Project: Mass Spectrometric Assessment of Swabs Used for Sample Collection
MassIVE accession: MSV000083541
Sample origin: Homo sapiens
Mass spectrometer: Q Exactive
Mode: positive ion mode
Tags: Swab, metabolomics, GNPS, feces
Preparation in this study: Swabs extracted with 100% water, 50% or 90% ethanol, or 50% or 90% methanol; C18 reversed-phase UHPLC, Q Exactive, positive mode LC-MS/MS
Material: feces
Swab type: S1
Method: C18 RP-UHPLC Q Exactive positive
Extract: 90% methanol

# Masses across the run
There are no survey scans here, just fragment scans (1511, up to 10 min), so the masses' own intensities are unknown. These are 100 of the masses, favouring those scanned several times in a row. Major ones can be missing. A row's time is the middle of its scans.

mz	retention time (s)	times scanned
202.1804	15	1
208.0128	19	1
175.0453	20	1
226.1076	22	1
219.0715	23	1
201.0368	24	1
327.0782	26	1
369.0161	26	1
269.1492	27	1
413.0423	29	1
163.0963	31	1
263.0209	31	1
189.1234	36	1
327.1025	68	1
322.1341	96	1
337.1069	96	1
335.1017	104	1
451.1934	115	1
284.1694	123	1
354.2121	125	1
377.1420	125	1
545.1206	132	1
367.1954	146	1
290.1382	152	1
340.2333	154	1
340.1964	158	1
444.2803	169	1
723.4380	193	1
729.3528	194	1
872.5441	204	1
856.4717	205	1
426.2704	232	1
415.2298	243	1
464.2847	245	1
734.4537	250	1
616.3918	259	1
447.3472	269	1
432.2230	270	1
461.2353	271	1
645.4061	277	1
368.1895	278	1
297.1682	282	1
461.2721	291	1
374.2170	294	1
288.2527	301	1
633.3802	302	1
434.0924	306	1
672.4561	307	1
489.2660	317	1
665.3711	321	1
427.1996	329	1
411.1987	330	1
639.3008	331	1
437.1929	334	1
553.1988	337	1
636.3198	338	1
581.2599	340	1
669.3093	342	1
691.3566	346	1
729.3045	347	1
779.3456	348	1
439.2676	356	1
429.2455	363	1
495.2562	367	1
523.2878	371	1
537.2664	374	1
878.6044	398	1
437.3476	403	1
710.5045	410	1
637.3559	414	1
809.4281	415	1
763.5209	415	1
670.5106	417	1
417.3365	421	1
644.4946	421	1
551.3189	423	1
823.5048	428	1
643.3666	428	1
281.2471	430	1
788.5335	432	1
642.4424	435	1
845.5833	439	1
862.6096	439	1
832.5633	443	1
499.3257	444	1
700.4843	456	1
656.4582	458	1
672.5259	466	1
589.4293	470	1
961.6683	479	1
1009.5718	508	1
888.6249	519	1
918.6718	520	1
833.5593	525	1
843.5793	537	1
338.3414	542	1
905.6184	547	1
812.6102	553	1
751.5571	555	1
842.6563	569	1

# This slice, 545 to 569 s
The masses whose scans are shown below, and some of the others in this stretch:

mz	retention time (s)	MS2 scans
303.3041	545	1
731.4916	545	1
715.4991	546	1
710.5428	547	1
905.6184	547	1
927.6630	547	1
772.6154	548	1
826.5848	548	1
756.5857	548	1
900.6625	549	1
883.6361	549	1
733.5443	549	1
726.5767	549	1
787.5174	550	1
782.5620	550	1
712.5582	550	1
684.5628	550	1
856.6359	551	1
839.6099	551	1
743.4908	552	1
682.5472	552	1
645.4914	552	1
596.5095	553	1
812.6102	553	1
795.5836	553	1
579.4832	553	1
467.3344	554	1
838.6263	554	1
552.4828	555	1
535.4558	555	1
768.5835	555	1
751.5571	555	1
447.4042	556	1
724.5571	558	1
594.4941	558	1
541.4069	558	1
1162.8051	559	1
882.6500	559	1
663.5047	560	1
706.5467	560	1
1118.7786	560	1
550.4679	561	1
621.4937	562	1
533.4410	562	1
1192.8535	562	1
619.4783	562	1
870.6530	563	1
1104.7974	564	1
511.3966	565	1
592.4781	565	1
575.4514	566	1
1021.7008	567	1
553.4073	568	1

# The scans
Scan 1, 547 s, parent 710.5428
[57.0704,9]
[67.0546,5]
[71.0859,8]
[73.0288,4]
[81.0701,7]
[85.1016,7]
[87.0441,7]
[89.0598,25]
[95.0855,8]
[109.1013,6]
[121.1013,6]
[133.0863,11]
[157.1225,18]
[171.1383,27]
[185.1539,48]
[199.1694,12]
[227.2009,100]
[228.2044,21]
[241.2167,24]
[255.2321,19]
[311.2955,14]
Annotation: Low-mass fragments fit 171.1383 C10H19O2+, 157.1225 C9H17O2+, 121.1013 C9H13+, 109.1013 C8H13+, 95.0855 C7H11+, 89.0598 C4H9O2+, 87.0441 C4H7O2+, 85.1016 C6H13+, 81.0701 C6H9+, 71.0859 C5H11+, 67.0546 C5H7+, 57.0704 C4H9+. Possible markers: 89.0598 (polyethylene glycol unit).

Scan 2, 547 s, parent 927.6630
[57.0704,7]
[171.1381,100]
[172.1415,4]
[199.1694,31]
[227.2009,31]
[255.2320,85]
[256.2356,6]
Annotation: Tentative composition C48H95O16+. Another ion of the same compound would help confirm this. (p = 0.77).
Peak assignments: 57.0704 C4H9+; 171.1381 C10H19O2+; 199.1694 C12H23O2+; 227.2009 C14H27O2+; 255.2320 C16H31O2+

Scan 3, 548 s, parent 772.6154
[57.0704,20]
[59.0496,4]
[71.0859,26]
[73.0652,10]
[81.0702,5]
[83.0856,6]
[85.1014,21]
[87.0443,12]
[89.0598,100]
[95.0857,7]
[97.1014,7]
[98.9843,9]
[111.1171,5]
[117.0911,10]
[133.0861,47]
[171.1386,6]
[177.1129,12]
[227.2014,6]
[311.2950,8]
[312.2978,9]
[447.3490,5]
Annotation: [M+NH4]+ of C40H82O12; a weak lead is CCCCCCCCCCCCCCCCCCOCCOCCOCCOCCOCCOCCOCCOCCOCCOCCOCCO or something close to it. (p = 0.56). Class: Organooxygen compounds.
Peak assignments: 57.0704 C4H9+; 59.0496 C3H7O+; 71.0859 C5H11+; 73.0652 C4H9O+; 81.0702 C6H9+; 83.0856 C6H11+; 85.1014 C6H13+; 87.0443 C4H7O2+; 89.0598 C4H9O2+; 95.0857 C7H11+; 97.1014 C7H13+; 111.1171 C8H15+; 117.0911 C6H13O2+; 171.1386 C10H19O2+; 177.1129 C8H17O4+; 227.2014 C14H27O2+; 311.2950 C20H39O2+

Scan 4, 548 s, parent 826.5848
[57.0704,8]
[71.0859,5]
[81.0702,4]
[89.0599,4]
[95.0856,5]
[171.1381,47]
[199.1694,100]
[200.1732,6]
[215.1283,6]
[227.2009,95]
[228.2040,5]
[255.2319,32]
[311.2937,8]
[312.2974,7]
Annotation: Low-mass fragments fit 171.1381 C10H19O2+, 57.0704 C4H9+.

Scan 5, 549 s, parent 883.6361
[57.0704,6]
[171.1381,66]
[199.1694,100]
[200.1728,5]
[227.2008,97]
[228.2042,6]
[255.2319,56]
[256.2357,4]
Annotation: Tentative composition C46H91O15+. Another ion of the same compound would help confirm this. (p = 0.87).
Peak assignments: 57.0704 C4H9+; 171.1381 C10H19O2+; 199.1694 C12H23O2+; 227.2008 C14H27O2+; 255.2319 C16H31O2+

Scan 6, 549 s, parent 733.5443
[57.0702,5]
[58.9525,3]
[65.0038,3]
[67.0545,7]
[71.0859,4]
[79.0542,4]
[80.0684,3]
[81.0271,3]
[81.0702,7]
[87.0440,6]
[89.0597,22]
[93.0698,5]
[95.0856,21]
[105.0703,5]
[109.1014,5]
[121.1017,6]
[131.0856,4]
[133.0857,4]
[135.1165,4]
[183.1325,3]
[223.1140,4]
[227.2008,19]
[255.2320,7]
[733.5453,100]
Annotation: Ranked ion formulas (unconfirmed): C40H77O11+, score 0.70. The first would be C40H76O11 as [M+H]+. Under C40H77O11+: peaks explained: 255.2320 C16H31O2+, 227.2008 C14H27O2+, 135.1165 C10H15+, 131.0856 C10H11+, 121.1017 C9H13+, 109.1014 C8H13+, 105.0703 C8H9+, 95.0856 C7H11+, 93.0698 C7H9+, 87.0440 C4H7O2+, 81.0702 C6H9+, 79.0542 C6H7+, 71.0859 C5H11+, 67.0545 C5H7+, 57.0702 C4H9+.

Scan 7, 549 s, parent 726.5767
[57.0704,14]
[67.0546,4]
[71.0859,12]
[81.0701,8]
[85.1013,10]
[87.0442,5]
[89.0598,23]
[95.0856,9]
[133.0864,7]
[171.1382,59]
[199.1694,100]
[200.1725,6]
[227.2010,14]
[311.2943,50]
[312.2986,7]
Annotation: Low-mass fragments fit 171.1382 C10H19O2+, 95.0856 C7H11+, 89.0598 C4H9O2+, 85.1013 C6H13+, 81.0701 C6H9+, 71.0859 C5H11+, 57.0704 C4H9+. Possible markers: 89.0598 (polyethylene glycol unit). Ranked ion formulas (unconfirmed): C42H81NO6P+, score 0.18.

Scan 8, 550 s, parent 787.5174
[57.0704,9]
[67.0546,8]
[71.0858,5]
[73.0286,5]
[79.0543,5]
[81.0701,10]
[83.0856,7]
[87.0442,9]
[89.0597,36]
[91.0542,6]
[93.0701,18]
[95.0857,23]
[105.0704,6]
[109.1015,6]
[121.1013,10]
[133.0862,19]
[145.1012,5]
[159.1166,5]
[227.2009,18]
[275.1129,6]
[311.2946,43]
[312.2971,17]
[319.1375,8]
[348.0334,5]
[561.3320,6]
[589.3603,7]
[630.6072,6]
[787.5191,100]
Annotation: Low-mass fragments fit 159.1166 C12H15+, 145.1012 C11H13+, 121.1013 C9H13+, 109.1015 C8H13+, 105.0704 C8H9+, 95.0857 C7H11+, 93.0701 C7H9+, 91.0542 C7H7+, 89.0597 C4H9O2+, 87.0442 C4H7O2+, 83.0856 C6H11+, 81.0701 C6H9+, 79.0543 C6H7+, 73.0286 C3H5O2+, 71.0858 C5H11+, 67.0546 C5H7+, 57.0704 C4H9+. Possible markers: 89.0597 (polyethylene glycol unit).

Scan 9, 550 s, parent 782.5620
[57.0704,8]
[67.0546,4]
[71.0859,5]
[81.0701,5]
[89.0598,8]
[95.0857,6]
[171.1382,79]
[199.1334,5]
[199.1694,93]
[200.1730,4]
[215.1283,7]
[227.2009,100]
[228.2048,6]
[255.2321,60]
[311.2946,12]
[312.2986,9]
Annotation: Low-mass fragments fit 171.1382 C10H19O2+, 95.0857 C7H11+, 89.0598 C4H9O2+, 81.0701 C6H9+, 71.0859 C5H11+, 57.0704 C4H9+.

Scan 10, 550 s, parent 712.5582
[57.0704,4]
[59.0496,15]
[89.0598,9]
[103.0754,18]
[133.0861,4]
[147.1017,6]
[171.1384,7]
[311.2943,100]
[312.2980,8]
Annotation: [M+NH4]+ of C37H74O11; a weak lead is CCCCCCCCCCCCCCCCCC(=O)OCCOCCOCCOCCOCCOCCOCCOCCOCCOC or something close to it. (p = 0.63). Class: Fatty Acyls.
Peak assignments: 57.0704 C4H9+; 59.0496 C3H7O+; 103.0754 C5H11O2+; 147.1017 C7H15O3+; 171.1384 C10H19O2+; 311.2943 C20H39O2+

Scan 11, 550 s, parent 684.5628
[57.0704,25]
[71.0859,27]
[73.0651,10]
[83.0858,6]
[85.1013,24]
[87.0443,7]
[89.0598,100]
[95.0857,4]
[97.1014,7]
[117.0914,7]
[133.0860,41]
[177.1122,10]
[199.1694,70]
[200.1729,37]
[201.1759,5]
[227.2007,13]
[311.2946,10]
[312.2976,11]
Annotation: C36H78NO10+; most likely C36H74O10 as [M+NH4]+. No structure assigned. (p = 0.82).
Peak assignments: 57.0704 C4H9+; 71.0859 C5H11+; 73.0651 C4H9O+; 83.0858 C6H11+; 85.1013 C6H13+; 87.0443 C4H7O2+; 95.0857 C7H11+; 97.1014 C7H13+; 117.0914 C6H13O2+; 199.1694 C12H23O2+; 227.2007 C14H27O2+; 311.2946 C20H39O2+
Structure candidates for C36H74O10 [M+NH4]+, most likely first: CCCCCCCCCCCCCCCCCCOCCOCCOCCOCCOCCOCCOCCOCCOCCO 26%; none of these 74%

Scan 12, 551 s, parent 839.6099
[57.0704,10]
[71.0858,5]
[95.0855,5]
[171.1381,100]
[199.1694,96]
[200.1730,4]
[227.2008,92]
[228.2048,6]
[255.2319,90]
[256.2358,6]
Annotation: Tentative composition C44H87O14+. Another ion of the same compound would help confirm this. (p = 0.76).
Peak assignments: 57.0704 C4H9+; 71.0858 C5H11+; 95.0855 C7H11+; 171.1381 C10H19O2+; 199.1694 C12H23O2+; 227.2008 C14H27O2+; 255.2319 C16H31O2+

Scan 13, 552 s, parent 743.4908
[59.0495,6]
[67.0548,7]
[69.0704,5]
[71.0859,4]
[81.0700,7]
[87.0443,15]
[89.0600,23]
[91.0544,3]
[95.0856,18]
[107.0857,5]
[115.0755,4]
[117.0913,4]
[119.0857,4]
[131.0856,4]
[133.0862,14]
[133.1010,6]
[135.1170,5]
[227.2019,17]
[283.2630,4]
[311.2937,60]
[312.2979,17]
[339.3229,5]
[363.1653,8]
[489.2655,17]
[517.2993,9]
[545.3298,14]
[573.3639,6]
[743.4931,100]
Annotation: Low-mass fragments fit 135.1170 C10H15+, 131.0856 C10H11+, 119.0857 C9H11+, 117.0913 C6H13O2+, 115.0755 C6H11O2+, 107.0857 C8H11+, 95.0856 C7H11+, 91.0544 C7H7+, 89.0600 C4H9O2+, 87.0443 C4H7O2+, 81.0700 C6H9+, 71.0859 C5H11+, 69.0704 C5H9+, 67.0548 C5H7+, 59.0495 C3H7O+. Possible markers: 89.0600 (polyethylene glycol unit).

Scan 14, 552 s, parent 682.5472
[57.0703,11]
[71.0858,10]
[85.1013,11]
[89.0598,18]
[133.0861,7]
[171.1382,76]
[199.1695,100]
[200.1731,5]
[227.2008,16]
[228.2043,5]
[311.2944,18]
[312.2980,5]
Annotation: Tentative composition C36H76NO10+. A better scan would help confirm this. (p = 0.63).
Peak assignments: 57.0703 C4H9+; 71.0858 C5H11+; 85.1013 C6H13+; 171.1382 C10H19O2+; 199.1695 C12H23O2+; 227.2008 C14H27O2+; 311.2944 C20H39O2+
Structure candidates for C36H72O10 [M+NH4]+, most likely first: CCCCCCCCCCCCCCCCCCCC(=O)OCCOCCOCCOCCOCCOCCOCCOCCO (in silico) 9%; CCCCCCCCC=CCCCCCCCCOCCOCCOCCOCCOCCOCCOCCOCCOCCO 3%; none of these 88%

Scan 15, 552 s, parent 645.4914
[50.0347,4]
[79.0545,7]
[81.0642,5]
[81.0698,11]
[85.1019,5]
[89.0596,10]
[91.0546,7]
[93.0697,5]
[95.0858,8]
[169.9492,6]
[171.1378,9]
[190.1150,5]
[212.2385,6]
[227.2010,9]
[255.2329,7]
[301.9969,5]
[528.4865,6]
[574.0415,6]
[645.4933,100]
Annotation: [M+Na]+ of C34H70O9; a weak lead is CCCCCCCCCCCCCOCC(C)OCC(C)OCC(C)OCC(C)OCC(C)OCCOCCOCCO or something close to it. (p = 0.51). Class: Organooxygen compounds. Another ion of the same compound would help confirm this.
Peak assignments: 79.0545 C6H7+; 81.0698 C6H9+; 85.1019 C6H13+; 91.0546 C7H7+; 93.0697 C7H9+; 95.0858 C7H11+; 171.1378 C10H19O2+; 227.2010 C14H27O2+; 255.2329 C16H31O2+; 645.4933 C34H70NaO9+ (precursor)

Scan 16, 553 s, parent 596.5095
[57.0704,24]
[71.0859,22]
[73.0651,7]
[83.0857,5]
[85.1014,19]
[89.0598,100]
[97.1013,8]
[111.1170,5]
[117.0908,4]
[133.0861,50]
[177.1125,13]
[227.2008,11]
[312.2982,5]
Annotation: [M+NH4]+ of C32H66O8; a weak lead is CCCCCCCCCCCCCCCCCCOCCOCCOCCOCCOCCOCCOCCO or something close to it. (p = 0.51). Class: Organooxygen compounds.
Peak assignments: 57.0704 C4H9+; 71.0859 C5H11+; 73.0651 C4H9O+; 83.0857 C6H11+; 85.1014 C6H13+; 97.1013 C7H13+; 111.1170 C8H15+; 117.0908 C6H13O2+; 227.2008 C14H27O2+

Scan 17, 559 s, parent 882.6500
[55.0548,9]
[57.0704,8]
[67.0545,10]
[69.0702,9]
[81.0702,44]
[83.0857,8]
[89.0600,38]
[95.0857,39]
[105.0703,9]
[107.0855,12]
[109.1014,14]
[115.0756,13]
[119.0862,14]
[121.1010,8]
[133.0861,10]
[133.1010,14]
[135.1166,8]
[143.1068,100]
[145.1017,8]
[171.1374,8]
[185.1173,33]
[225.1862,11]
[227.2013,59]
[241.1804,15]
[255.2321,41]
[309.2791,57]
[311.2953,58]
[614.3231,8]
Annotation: Tentative composition C46H92NO14+. Another ion of the same compound would help confirm this. (p = 0.71).
Peak assignments: 55.0548 C4H7+; 57.0704 C4H9+; 67.0545 C5H7+; 69.0702 C5H9+; 81.0702 C6H9+; 83.0857 C6H11+; 89.0600 C4H9O2+; 95.0857 C7H11+; 105.0703 C8H9+; 107.0855 C8H11+; 109.1014 C8H13+; 115.0756 C6H11O2+; 119.0862 C9H11+; 121.1010 C9H13+; 135.1166 C10H15+; 143.1068 C8H15O2+; 145.1017 C11H13+; 171.1374 C10H19O2+; 185.1173 C10H17O3+; 227.2013 C14H27O2+; 241.1804 C14H25O3+; 255.2321 C16H31O2+; 309.2791 C20H37O2+; 311.2953 C20H39O2+

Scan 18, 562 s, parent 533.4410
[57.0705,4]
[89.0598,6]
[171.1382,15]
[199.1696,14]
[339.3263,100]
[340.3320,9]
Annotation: C30H61O7+; most likely C30H60O7 as [M+H]+. No structure assigned. (p = 0.80).
Peak assignments: 57.0705 C4H9+; 171.1382 C10H19O2+; 199.1696 C12H23O2+; 339.3263 C22H43O2+
Structure candidates for C30H60O7 [M+H]+, most likely first: CCCCCCCCCCCCCCCCCCCC(=O)OCCOCCOCCOCCOCCO (in silico) 22%; none of these 78%

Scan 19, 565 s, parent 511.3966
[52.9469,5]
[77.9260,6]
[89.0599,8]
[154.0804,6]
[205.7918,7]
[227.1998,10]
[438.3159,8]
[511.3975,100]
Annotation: Tentative composition C28H56NaO6+.

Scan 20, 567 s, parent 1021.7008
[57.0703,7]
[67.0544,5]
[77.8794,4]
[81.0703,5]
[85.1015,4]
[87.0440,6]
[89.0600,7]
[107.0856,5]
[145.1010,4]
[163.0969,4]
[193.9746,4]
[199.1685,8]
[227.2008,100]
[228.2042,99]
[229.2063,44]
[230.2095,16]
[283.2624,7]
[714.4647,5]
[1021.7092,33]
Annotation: Low-mass fragments fit 89.0600 C4H9O2+, 87.0440 C4H7O2+, 81.0703 C6H9+, 57.0703 C4H9+.

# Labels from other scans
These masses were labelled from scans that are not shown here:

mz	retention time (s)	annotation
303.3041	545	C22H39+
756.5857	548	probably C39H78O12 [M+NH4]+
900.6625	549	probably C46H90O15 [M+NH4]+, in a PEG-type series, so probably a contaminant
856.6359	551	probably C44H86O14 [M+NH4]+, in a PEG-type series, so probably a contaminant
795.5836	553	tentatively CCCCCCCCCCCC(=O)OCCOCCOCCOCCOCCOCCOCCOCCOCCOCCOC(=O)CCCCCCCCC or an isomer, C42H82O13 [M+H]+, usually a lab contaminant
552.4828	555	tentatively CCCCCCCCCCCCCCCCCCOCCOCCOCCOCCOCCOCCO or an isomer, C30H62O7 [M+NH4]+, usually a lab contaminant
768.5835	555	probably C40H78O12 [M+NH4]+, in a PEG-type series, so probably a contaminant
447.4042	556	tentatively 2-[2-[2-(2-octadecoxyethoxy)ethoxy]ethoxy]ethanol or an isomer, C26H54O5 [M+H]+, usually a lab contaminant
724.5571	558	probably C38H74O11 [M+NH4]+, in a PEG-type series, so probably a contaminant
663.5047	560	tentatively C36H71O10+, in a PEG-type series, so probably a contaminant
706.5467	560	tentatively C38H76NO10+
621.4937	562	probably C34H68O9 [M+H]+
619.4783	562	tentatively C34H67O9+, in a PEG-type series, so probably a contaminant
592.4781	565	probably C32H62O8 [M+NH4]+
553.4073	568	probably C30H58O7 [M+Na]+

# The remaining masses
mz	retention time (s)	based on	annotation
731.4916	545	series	likely an ethoxylated polymer, in a series with steps of C2H4O
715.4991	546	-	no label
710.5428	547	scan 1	no label
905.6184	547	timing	probably [M+Na]+ of the molecule that gives 900.6625 (C46H90O15), in a PEG-type series, so probably a contaminant
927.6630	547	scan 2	tentatively C48H95O16+, in a PEG-type series, so probably a contaminant
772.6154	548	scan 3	tentatively CCCCCCCCCCCCCCCCCCOCCOCCOCCOCCOCCOCCOCCOCCOCCOCCOCCO or an isomer, C40H82O12 [M+NH4]+, usually a lab contaminant
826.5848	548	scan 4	no label
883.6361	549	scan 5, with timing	probably [M+H]+ of the molecule that gives 900.6625 (C46H90O15), in a PEG-type series, so probably a contaminant
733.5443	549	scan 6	no label
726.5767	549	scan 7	no label
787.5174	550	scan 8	no label
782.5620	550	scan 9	no label
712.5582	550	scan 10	tentatively CCCCCCCCCCCCCCCCCC(=O)OCCOCCOCCOCCOCCOCCOCCOCCOCCOC or an isomer, C37H74O11 [M+NH4]+, usually a lab contaminant
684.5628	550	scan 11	probably C36H74O10 [M+NH4]+
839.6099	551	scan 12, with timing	probably [M+H]+ of the molecule that gives 856.6359 (C44H86O14), in a PEG-type series, so probably a contaminant
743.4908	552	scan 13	no label
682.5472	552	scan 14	tentatively C36H76NO10+
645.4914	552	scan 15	tentatively CCCCCCCCCCCCCOCC(C)OCC(C)OCC(C)OCC(C)OCC(C)OCCOCCOCCO or an isomer, C34H70O9 [M+Na]+, usually a lab contaminant
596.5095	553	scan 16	tentatively CCCCCCCCCCCCCCCCCCOCCOCCOCCOCCOCCOCCOCCO or an isomer, C32H66O8 [M+NH4]+, usually a lab contaminant
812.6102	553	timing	probably [M+NH4]+ of the molecule that gives 795.5836 (C42H82O13), usually a lab contaminant
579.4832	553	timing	probably [M+H]+ of the molecule that gives 596.5095 (tentatively CCCCCCCCCCCCCCCCCCOCCOCCOCCOCCOCCOCCOCCO or an isomer), usually a lab contaminant
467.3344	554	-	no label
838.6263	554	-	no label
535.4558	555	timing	probably [M+H]+ of the molecule that gives 552.4828 (tentatively CCCCCCCCCCCCCCCCCCOCCOCCOCCOCCOCCOCCO or an isomer), usually a lab contaminant
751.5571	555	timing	probably [M+H]+ of the molecule that gives 768.5835 (C40H78O12), in a PEG-type series, so probably a contaminant
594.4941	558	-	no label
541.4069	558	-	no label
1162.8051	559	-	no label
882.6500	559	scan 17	tentatively C46H92NO14+
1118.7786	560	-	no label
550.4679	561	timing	probably [M+NH4]+ of the molecule that gives 533.4410 (C30H60O7)
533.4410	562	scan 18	probably C30H60O7 [M+H]+
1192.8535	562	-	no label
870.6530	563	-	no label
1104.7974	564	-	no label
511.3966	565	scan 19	tentatively C28H56NaO6+
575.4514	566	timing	probably [M+H]+ of the molecule that gives 592.4781 (C32H62O8)
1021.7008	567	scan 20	no label

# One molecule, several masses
- At 549 s, 3 masses probably come from one molecule, C46H90O15, in a PEG-type series, so probably a contaminant: 900.6625 [M+NH4]+, 883.6361 [M+H]+ and 905.6184 [M+Na]+.
- At 551 s, 2 masses probably come from one molecule, C44H86O14, in a PEG-type series, so probably a contaminant: 856.6359 [M+NH4]+ and 839.6099 [M+H]+.
- At 553 s, 2 masses probably come from one molecule, tentatively CCCCCCCCCCCCCCCCCCOCCOCCOCCOCCOCCOCCOCCO or an isomer (C32H66O8), usually a lab contaminant: 596.5095 [M+NH4]+ and 579.4832 [M+H]+.
- At 553 s, 2 masses probably come from one molecule, tentatively CCCCCCCCCCCC(=O)OCCOCCOCCOCCOCCOCCOCCOCCOCCOCCOC(=O)CCCCCCCCC or an isomer (C42H82O13), usually a lab contaminant: 795.5836 [M+H]+ and 812.6102 [M+NH4]+.
- At 555 s, 2 masses probably come from one molecule, tentatively CCCCCCCCCCCCCCCCCCOCCOCCOCCOCCOCCOCCO or an isomer (C30H62O7), usually a lab contaminant: 552.4828 [M+NH4]+ and 535.4558 [M+H]+.
- At 555 s, 2 masses probably come from one molecule, C40H78O12, in a PEG-type series, so probably a contaminant: 768.5835 [M+NH4]+ and 751.5571 [M+H]+.
- At 562 s, 2 masses probably come from one molecule, C30H60O7: 533.4410 [M+H]+ and 550.4679 [M+NH4]+.
- At 565 s, 2 masses probably come from one molecule, C32H62O8: 592.4781 [M+NH4]+ and 575.4514 [M+H]+.